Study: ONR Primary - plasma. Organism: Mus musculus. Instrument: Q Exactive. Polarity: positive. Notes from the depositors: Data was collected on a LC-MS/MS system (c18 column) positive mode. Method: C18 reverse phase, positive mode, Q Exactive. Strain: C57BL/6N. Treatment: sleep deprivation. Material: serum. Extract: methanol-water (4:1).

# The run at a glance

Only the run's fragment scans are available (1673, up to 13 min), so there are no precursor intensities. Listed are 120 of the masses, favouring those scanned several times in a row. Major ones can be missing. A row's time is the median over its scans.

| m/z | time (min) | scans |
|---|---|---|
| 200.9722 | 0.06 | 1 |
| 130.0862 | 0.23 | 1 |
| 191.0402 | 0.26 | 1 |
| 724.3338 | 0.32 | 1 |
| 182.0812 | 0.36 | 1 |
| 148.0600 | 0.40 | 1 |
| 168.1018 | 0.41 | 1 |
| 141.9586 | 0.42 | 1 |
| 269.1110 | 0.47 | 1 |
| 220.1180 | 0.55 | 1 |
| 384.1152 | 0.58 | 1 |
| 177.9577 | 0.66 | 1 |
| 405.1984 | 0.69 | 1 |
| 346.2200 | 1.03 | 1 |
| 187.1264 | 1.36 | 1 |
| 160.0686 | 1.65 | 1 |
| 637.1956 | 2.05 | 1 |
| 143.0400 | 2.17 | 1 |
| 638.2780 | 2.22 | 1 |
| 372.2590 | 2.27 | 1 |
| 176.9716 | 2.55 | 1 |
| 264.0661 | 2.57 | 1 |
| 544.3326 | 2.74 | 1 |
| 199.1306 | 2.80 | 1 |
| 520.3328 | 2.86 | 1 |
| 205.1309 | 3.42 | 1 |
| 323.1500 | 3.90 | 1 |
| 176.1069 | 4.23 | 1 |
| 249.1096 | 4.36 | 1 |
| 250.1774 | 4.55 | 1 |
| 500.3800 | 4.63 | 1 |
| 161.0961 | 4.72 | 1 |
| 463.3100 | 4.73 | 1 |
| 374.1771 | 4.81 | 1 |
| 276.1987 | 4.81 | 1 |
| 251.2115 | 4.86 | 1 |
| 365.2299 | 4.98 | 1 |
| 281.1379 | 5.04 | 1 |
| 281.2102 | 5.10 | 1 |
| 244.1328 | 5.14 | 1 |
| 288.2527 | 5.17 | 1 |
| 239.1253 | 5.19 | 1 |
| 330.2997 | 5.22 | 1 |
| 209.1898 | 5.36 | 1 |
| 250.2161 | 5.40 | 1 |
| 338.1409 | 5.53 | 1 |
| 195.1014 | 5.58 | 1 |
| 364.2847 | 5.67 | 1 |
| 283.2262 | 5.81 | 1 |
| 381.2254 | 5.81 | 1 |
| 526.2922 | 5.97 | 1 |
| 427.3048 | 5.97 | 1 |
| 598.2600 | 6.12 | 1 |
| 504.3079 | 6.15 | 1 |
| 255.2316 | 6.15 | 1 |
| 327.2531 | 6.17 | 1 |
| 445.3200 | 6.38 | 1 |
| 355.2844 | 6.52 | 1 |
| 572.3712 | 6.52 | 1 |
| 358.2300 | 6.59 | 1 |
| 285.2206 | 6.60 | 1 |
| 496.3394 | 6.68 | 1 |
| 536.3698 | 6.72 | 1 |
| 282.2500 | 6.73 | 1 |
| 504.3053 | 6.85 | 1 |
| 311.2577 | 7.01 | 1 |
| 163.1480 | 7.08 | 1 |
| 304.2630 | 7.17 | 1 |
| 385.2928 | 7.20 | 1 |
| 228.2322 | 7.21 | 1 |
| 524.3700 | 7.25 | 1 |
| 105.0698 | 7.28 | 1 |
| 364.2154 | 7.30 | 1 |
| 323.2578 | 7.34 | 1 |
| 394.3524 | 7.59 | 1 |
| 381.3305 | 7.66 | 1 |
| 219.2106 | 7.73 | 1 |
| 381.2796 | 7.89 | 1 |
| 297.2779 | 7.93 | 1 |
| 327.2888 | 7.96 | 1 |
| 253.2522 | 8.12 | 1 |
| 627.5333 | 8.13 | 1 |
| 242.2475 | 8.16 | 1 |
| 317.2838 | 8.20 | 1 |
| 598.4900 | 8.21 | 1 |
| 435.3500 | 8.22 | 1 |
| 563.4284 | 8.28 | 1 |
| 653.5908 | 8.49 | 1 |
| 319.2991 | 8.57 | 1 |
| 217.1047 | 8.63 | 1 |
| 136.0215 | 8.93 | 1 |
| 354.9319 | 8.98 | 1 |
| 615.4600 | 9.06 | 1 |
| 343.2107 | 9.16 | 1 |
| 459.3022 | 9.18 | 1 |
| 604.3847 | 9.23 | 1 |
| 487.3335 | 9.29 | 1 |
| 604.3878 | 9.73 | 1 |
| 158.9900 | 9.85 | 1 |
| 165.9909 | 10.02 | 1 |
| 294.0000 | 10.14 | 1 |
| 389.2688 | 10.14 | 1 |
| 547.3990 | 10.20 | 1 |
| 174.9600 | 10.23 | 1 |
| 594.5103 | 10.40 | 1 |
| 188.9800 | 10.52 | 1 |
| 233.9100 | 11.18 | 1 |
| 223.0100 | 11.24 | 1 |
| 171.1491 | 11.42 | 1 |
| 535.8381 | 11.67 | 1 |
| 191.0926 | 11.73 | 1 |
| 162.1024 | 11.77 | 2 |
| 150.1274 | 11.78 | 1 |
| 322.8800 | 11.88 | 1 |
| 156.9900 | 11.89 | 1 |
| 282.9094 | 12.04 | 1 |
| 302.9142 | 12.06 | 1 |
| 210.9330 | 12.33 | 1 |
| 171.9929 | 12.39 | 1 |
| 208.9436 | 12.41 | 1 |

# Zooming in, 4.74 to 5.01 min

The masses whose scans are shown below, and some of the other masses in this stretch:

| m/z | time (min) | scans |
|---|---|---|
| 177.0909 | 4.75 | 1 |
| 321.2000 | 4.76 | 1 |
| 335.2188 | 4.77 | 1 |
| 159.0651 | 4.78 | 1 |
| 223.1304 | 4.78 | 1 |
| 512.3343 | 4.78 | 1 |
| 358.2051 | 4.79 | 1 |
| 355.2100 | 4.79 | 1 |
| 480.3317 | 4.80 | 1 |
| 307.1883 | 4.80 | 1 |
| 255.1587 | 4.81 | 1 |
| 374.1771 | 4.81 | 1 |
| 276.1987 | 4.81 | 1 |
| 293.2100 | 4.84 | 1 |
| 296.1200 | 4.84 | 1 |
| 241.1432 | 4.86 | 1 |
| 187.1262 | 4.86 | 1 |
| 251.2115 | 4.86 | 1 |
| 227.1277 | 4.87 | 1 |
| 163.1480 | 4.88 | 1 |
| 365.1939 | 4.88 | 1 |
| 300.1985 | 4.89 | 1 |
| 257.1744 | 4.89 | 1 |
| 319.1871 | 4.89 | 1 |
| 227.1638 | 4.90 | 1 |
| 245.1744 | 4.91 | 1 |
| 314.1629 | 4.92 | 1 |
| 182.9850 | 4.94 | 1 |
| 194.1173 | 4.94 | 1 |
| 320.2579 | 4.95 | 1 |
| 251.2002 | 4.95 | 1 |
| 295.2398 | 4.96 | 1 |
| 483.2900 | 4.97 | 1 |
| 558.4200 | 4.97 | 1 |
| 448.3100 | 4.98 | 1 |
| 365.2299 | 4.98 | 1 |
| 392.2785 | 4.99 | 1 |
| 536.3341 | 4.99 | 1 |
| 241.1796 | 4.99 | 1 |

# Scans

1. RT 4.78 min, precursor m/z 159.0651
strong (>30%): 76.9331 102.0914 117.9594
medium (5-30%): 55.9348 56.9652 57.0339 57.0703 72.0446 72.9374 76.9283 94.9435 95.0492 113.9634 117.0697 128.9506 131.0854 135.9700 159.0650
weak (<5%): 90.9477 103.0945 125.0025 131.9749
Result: Likely inorganic or metal-containing ion. This scan alone may not settle the call.

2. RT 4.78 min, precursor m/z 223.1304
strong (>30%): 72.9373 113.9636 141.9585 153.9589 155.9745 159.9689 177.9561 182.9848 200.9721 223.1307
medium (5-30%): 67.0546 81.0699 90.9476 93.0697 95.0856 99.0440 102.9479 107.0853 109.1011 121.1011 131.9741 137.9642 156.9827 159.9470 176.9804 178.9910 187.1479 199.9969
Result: Low-mass fragments fit 109.1011 C8H13+, 99.0440 C5H7O2+, 95.0856 C7H11+, 81.0699 C6H9+, 67.0546 C5H7+.

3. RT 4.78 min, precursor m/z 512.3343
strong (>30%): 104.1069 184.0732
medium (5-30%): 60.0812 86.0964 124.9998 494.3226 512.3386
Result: Tentatively the lipid LPC 16:0;O (C24H50NO8P, [M+H]+).
Assigned peaks:
  m/z 512.3386 C24H51NO8P+ (precursor)
  m/z 494.3226 C24H49NO7P+
  m/z 184.0732 C5H15NO4P+
  m/z 124.9998 C2H6O4P+
  m/z 104.1069 C5H14NO+
  m/z 86.0964 C5H12N+
  m/z 60.0812 C3H10N+

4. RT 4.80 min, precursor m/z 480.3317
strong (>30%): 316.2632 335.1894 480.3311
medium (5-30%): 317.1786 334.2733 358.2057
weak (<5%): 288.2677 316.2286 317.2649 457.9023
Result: Best ion formula, uncertain: C27H46NO6+. This scan alone may not settle the call.
Assigned peaks:
  m/z 480.3311 C27H46NO6+ (precursor)
  m/z 334.2733 C21H36NO2+
  m/z 316.2632 C21H34NO+
  m/z 288.2677 C20H34N+

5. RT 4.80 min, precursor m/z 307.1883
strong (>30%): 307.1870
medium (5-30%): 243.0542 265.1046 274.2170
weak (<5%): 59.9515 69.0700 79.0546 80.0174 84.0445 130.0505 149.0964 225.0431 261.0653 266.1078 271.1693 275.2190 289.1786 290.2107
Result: The ion is C16H28NaO4+. This ion alone may not settle the call.

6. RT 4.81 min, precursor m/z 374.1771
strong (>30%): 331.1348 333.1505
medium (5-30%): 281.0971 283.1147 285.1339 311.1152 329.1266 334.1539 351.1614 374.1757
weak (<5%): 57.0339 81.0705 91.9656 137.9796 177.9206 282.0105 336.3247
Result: Likely metal adduct ion.

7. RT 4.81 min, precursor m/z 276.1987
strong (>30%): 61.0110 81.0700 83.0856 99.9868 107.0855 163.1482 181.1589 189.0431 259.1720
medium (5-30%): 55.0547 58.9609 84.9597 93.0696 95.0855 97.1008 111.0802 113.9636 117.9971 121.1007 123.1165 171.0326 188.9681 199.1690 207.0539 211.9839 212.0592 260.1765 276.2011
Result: Neutral losses: NH3 to 259.1720. Low-mass fragments fit 97.1008 C7H13+, 83.0856 C6H11+, 55.0547 C4H7+.

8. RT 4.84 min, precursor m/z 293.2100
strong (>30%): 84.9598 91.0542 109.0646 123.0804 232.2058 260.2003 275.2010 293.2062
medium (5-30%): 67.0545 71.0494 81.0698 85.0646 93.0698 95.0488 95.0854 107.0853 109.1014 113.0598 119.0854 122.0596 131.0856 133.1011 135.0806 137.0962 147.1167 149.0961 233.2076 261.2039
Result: Best ion formula, uncertain: C18H29O3+.
Assigned peaks:
  m/z 275.2010 C18H27O2+
  m/z 149.0961 C10H13O+
  m/z 147.1167 C11H15+
  m/z 137.0962 C9H13O+
  m/z 135.0806 C9H11O+
  m/z 133.1011 C10H13+
  m/z 131.0856 C10H11+
  m/z 123.0804 C8H11O+
  m/z 119.0854 C9H11+
  m/z 113.0598 C6H9O2+
  m/z 109.1014 C8H13+
  m/z 109.0646 C7H9O+
  m/z 107.0853 C8H11+
  m/z 95.0854 C7H11+
  m/z 95.0488 C6H7O+
  m/z 93.0698 C7H9+
  m/z 91.0542 C7H7+
  m/z 85.0646 C5H9O+
  m/z 81.0698 C6H9+
  m/z 71.0494 C4H7O+
  m/z 67.0545 C5H7+

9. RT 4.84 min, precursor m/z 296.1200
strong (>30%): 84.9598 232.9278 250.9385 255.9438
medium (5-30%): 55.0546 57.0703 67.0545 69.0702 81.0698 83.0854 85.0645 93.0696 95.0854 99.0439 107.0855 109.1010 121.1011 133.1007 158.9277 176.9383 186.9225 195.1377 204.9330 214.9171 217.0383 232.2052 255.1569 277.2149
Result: Low-mass fragments fit 99.0439 C5H7O2+, 95.0854 C7H11+, 93.0696 C7H9+, 85.0645 C5H9O+, 83.0854 C6H11+, 81.0698 C6H9+, 69.0702 C5H9+, 67.0545 C5H7+, 57.0703 C4H9+, 55.0546 C4H7+.

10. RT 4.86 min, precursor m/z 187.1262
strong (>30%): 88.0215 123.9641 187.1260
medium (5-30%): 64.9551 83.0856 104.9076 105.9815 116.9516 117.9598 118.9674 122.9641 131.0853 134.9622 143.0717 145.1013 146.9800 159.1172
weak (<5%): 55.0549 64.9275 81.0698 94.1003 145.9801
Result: Best ion formula, uncertain: C9H19N2S+. This spectrum alone may not be enough to confirm it.
Assigned peaks:
  m/z 187.1260 C9H19N2S+ (precursor)
  m/z 88.0215 C3H6NS+
  m/z 83.0856 C6H11+
  m/z 55.0549 C4H7+
Possible structures for C9H18N2S [M+H]+ (probability):
  34% 3-cyclohexyl-1,1-dimethylthiourea, CN(C)C(=S)NC1CCCCC1
  66% something else

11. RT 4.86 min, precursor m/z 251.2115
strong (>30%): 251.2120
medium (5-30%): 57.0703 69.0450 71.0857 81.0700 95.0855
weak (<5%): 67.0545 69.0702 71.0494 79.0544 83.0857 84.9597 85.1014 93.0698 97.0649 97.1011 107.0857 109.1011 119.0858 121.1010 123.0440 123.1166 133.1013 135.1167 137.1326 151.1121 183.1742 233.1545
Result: Formula candidates: C15H27N2O+ 0.66. The first would be C15H26N2O as [M+H]+. Assuming C15H27N2O+: assigned ions: 183.1742 C12H23O+, 151.1121 C10H15O+, 137.1326 C10H17+, 135.1167 C10H15+, 133.1013 C10H13+, 123.1166 C9H15+, 121.1010 C9H13+, 119.0858 C9H11+, 109.1011 C8H13+, 107.0857 C8H11+, 97.1011 C7H13+, 97.0649 C6H9O+, 95.0855 C7H11+, 93.0698 C7H9+, 85.1014 C6H13+, 83.0857 C6H11+, 81.0700 C6H9+, 79.0544 C6H7+, 71.0857 C5H11+, 69.0702 C5H9+, 69.0450 C3H5N2+, 67.0545 C5H7+, 57.0703 C4H9+.

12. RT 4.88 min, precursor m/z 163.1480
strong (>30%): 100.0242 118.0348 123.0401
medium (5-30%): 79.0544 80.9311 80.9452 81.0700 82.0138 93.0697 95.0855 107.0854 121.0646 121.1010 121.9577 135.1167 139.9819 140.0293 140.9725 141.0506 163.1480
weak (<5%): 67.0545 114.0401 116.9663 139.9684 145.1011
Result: The ion is C12H19+. May be an in-source fragment. Much of the strong signal is not assigned to this ion.

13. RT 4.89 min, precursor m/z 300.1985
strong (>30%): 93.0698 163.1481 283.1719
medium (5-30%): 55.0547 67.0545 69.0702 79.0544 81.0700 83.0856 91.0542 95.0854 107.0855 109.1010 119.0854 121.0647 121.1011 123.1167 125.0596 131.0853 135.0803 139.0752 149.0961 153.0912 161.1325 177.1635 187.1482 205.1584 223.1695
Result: The ion is C16H30NO2S+.
Assigned peaks:
  m/z 283.1719 C16H27O2S+
  m/z 223.1695 C14H23O2+
  m/z 205.1584 C14H21O+
  m/z 187.1482 C14H19+
  m/z 177.1635 C13H21+
  m/z 163.1481 C12H19+
  m/z 161.1325 C12H17+
  m/z 153.0912 C9H13O2+
  m/z 149.0961 C10H13O+
  m/z 139.0752 C8H11O2+
  m/z 135.0803 C9H11O+
  m/z 131.0853 C10H11+
  m/z 125.0596 C7H9O2+
  m/z 123.1167 C9H15+
  m/z 121.1011 C9H13+
  m/z 121.0647 C8H9O+
  m/z 119.0854 C9H11+
  m/z 109.1010 C8H13+
  m/z 107.0855 C8H11+
  m/z 95.0854 C7H11+
  m/z 93.0698 C7H9+
  m/z 91.0542 C7H7+
  m/z 83.0856 C6H11+
  m/z 81.0700 C6H9+
  m/z 79.0544 C6H7+
  m/z 69.0702 C5H9+
  m/z 67.0545 C5H7+
  m/z 55.0547 C4H7+

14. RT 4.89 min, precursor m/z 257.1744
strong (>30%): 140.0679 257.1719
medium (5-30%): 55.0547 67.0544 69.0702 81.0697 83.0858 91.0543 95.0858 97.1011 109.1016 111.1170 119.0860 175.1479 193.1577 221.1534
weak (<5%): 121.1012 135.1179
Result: Ion C14H25O4+, likely [M+H]+ of C14H24O4; structure open. Much of the strong signal is not assigned to this ion.

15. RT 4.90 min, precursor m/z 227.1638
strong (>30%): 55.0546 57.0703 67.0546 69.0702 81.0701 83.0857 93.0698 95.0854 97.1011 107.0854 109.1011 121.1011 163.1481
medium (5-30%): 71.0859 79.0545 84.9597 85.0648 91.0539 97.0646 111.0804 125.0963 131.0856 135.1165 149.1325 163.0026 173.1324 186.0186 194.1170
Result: The ion is C13H23O3+.
Assigned peaks:
  m/z 173.1324 C13H17+
  m/z 163.1481 C12H19+
  m/z 149.1325 C11H17+
  m/z 135.1165 C10H15+
  m/z 131.0856 C10H11+
  m/z 125.0963 C8H13O+
  m/z 121.1011 C9H13+
  m/z 111.0804 C7H11O+
  m/z 109.1011 C8H13+
  m/z 107.0854 C8H11+
  m/z 97.1011 C7H13+
  m/z 97.0646 C6H9O+
  m/z 95.0854 C7H11+
  m/z 93.0698 C7H9+
  m/z 91.0539 C7H7+
  m/z 85.0648 C5H9O+
  m/z 83.0857 C6H11+
  m/z 81.0701 C6H9+
  m/z 79.0545 C6H7+
  m/z 71.0859 C5H11+
  m/z 69.0702 C5H9+
  m/z 67.0546 C5H7+
  m/z 57.0703 C4H9+
  m/z 55.0546 C4H7+

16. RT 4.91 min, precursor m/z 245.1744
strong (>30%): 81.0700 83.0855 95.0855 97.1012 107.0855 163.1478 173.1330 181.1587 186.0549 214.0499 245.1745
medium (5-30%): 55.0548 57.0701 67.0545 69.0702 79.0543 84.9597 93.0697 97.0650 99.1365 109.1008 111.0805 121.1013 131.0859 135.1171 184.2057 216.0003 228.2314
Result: [M+H]+ of C13H24O4; a weak lead is Brassylic acid, O=C(O)CCCCCCCCCCCC(=O)O or something close to it. Likely class: Fatty Acyls.
Assigned peaks:
  m/z 245.1745 C13H25O4+ (precursor)
  m/z 181.1587 C12H21O+
  m/z 173.1330 C13H17+
  m/z 163.1478 C12H19+
  m/z 135.1171 C10H15+
  m/z 131.0859 C10H11+
  m/z 121.1013 C9H13+
  m/z 111.0805 C7H11O+
  m/z 109.1008 C8H13+
  m/z 107.0855 C8H11+
  m/z 97.1012 C7H13+
  m/z 97.0650 C6H9O+
  m/z 95.0855 C7H11+
  m/z 93.0697 C7H9+
  m/z 83.0855 C6H11+
  m/z 81.0700 C6H9+
  m/z 79.0543 C6H7+
  m/z 69.0702 C5H9+
  m/z 67.0545 C5H7+
  m/z 57.0701 C4H9+
  m/z 55.0548 C4H7+

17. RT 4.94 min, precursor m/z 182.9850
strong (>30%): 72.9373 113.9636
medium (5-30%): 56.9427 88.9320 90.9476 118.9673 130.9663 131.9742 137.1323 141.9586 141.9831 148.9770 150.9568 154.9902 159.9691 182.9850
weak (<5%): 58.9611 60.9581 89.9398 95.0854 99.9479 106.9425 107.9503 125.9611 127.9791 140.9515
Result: Likely inorganic or metal-containing ion.

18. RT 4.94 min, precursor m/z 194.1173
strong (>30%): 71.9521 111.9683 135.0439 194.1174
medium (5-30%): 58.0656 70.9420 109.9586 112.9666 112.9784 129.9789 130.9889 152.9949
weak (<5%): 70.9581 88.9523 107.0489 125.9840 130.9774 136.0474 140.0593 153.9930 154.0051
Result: Ion C11H16NO2+, likely [M]+ of C11H16NO2; structure open. Much of the strong signal is not assigned to this ion.

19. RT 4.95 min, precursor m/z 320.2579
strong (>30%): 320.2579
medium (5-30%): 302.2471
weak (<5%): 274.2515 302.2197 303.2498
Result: The ion is C20H34NO2+.
Assigned peaks:
  m/z 320.2579 C20H34NO2+ (precursor)
  m/z 302.2471 C20H32NO+

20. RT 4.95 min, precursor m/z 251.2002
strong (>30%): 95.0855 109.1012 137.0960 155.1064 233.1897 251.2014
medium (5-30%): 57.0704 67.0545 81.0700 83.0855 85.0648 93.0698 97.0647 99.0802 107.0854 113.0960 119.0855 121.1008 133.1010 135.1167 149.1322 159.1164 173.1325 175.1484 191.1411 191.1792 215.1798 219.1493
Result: The ion is C16H27O2+.
Assigned peaks:
  m/z 251.2014 C16H27O2+ (precursor)
  m/z 233.1897 C16H25O+
  m/z 215.1798 C16H23+
  m/z 191.1792 C14H23+
  m/z 175.1484 C13H19+
  m/z 173.1325 C13H17+
  m/z 155.1064 C9H15O2+
  m/z 149.1322 C11H17+
  m/z 137.0960 C9H13O+
  m/z 135.1167 C10H15+
  m/z 133.1010 C10H13+
  m/z 121.1008 C9H13+
  m/z 119.0855 C9H11+
  m/z 113.0960 C7H13O+
  m/z 109.1012 C8H13+
  m/z 107.0854 C8H11+
  m/z 99.0802 C6H11O+
  m/z 97.0647 C6H9O+
  m/z 95.0855 C7H11+
  m/z 93.0698 C7H9+
  m/z 85.0648 C5H9O+
  m/z 83.0855 C6H11+
  m/z 81.0700 C6H9+
  m/z 67.0545 C5H7+
  m/z 57.0704 C4H9+

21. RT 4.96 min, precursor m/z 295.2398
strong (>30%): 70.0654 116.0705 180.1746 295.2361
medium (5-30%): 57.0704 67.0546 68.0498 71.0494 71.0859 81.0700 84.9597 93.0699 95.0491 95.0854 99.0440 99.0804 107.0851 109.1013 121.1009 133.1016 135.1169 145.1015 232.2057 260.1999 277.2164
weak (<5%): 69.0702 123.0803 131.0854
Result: Low-mass fragments fit 145.1015 C11H13+, 135.1169 C10H15+, 133.1016 C10H13+, 121.1009 C9H13+, 116.0705 C5H10NO2+, 109.1013 C8H13+, 107.0851 C8H11+, 99.0804 C6H11O+, 99.0440 C5H7O2+, 95.0854 C7H11+, 95.0491 C6H7O+, 93.0699 C7H9+, 81.0700 C6H9+, 71.0859 C5H11+, 71.0494 C4H7O+, 70.0654 C4H8N+, 68.0498 C4H6N+, 67.0546 C5H7+, 57.0704 C4H9+.

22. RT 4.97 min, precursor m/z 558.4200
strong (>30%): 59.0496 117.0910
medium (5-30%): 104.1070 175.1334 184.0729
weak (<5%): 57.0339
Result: PPG (9), CC(O)COC(C)COC(C)COC(C)COC(C)COC(C)COC(C)COC(C)COC(C)CO; C27H56O10, [M+NH4]+. No standard was run. Likely class: Organooxygen compounds.
Assigned peaks:
  m/z 175.1334 C9H19O3+
  m/z 117.0910 C6H13O2+
  m/z 59.0496 C3H7O+
Possible structures for C27H56O10 [M+NH4]+ (probability):
  96% PPG (9), CC(O)COC(C)COC(C)COC(C)COC(C)COC(C)COC(C)COC(C)COC(C)CO
  4% something else

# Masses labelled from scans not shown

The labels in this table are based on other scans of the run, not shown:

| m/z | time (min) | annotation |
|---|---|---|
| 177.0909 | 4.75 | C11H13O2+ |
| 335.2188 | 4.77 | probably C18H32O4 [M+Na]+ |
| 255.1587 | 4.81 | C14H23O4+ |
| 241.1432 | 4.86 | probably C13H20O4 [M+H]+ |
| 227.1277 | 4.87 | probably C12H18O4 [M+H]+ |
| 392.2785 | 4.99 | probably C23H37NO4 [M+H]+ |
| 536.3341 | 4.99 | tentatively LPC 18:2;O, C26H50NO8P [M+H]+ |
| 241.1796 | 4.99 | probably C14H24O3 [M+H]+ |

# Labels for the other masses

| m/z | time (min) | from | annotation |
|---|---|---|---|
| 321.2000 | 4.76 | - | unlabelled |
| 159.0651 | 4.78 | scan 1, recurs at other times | probably an inorganic or metal-containing ion (perhaps background, or a peak's tail) |
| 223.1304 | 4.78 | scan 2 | unlabelled |
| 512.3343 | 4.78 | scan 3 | tentatively LPC 16:0;O, C24H50NO8P [M+H]+ |
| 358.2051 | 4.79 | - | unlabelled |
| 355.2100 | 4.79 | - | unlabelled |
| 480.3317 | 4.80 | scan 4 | tentatively C27H46NO6+ |
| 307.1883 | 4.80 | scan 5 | probably C16H28NaO4+ |
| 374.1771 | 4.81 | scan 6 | probably a metal adduct ion |
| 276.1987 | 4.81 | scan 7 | unlabelled |
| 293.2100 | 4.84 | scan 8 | tentatively C18H29O3+ |
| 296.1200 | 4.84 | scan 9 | unlabelled |
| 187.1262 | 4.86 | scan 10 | tentatively C9H19N2S+ |
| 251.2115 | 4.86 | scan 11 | unlabelled |
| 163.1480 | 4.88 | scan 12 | probably C12H19+ (the spectrum may be mixed) |
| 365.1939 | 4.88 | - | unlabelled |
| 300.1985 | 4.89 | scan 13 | C16H30NO2S+ |
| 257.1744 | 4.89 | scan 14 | probably C14H24O4 [M+H]+ (the spectrum may be mixed) |
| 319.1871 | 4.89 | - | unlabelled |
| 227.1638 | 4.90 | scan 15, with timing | probably [M+H-H2O]+ of the molecule that gives 245.1744 (tentatively Brassylic acid or an isomer), usually a lab contaminant |
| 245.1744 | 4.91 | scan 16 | tentatively Brassylic acid or an isomer, C13H24O4 [M+H]+, usually a lab contaminant |
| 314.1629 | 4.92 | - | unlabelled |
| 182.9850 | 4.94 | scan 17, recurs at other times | probably an inorganic or metal-containing ion (perhaps background, or a peak's tail) |
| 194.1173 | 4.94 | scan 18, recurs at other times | probably C11H16NO2 [M]+ (the spectrum may be mixed) (perhaps background, or a peak's tail) |
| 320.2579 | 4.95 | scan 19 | C20H34NO2+ |
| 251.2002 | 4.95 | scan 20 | C16H27O2+ |
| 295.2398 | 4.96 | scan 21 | unlabelled |
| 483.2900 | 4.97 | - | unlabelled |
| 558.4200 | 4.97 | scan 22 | PPG (9), C27H56O10 [M+NH4]+, usually a lab contaminant |
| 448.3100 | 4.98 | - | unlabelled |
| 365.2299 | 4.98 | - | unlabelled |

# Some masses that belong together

- At 4.91 min, 2 masses probably come from one molecule, tentatively Brassylic acid or an isomer (C13H24O4), usually a lab contaminant: 245.1744 [M+H]+ and 227.1638 [M+H-H2O]+.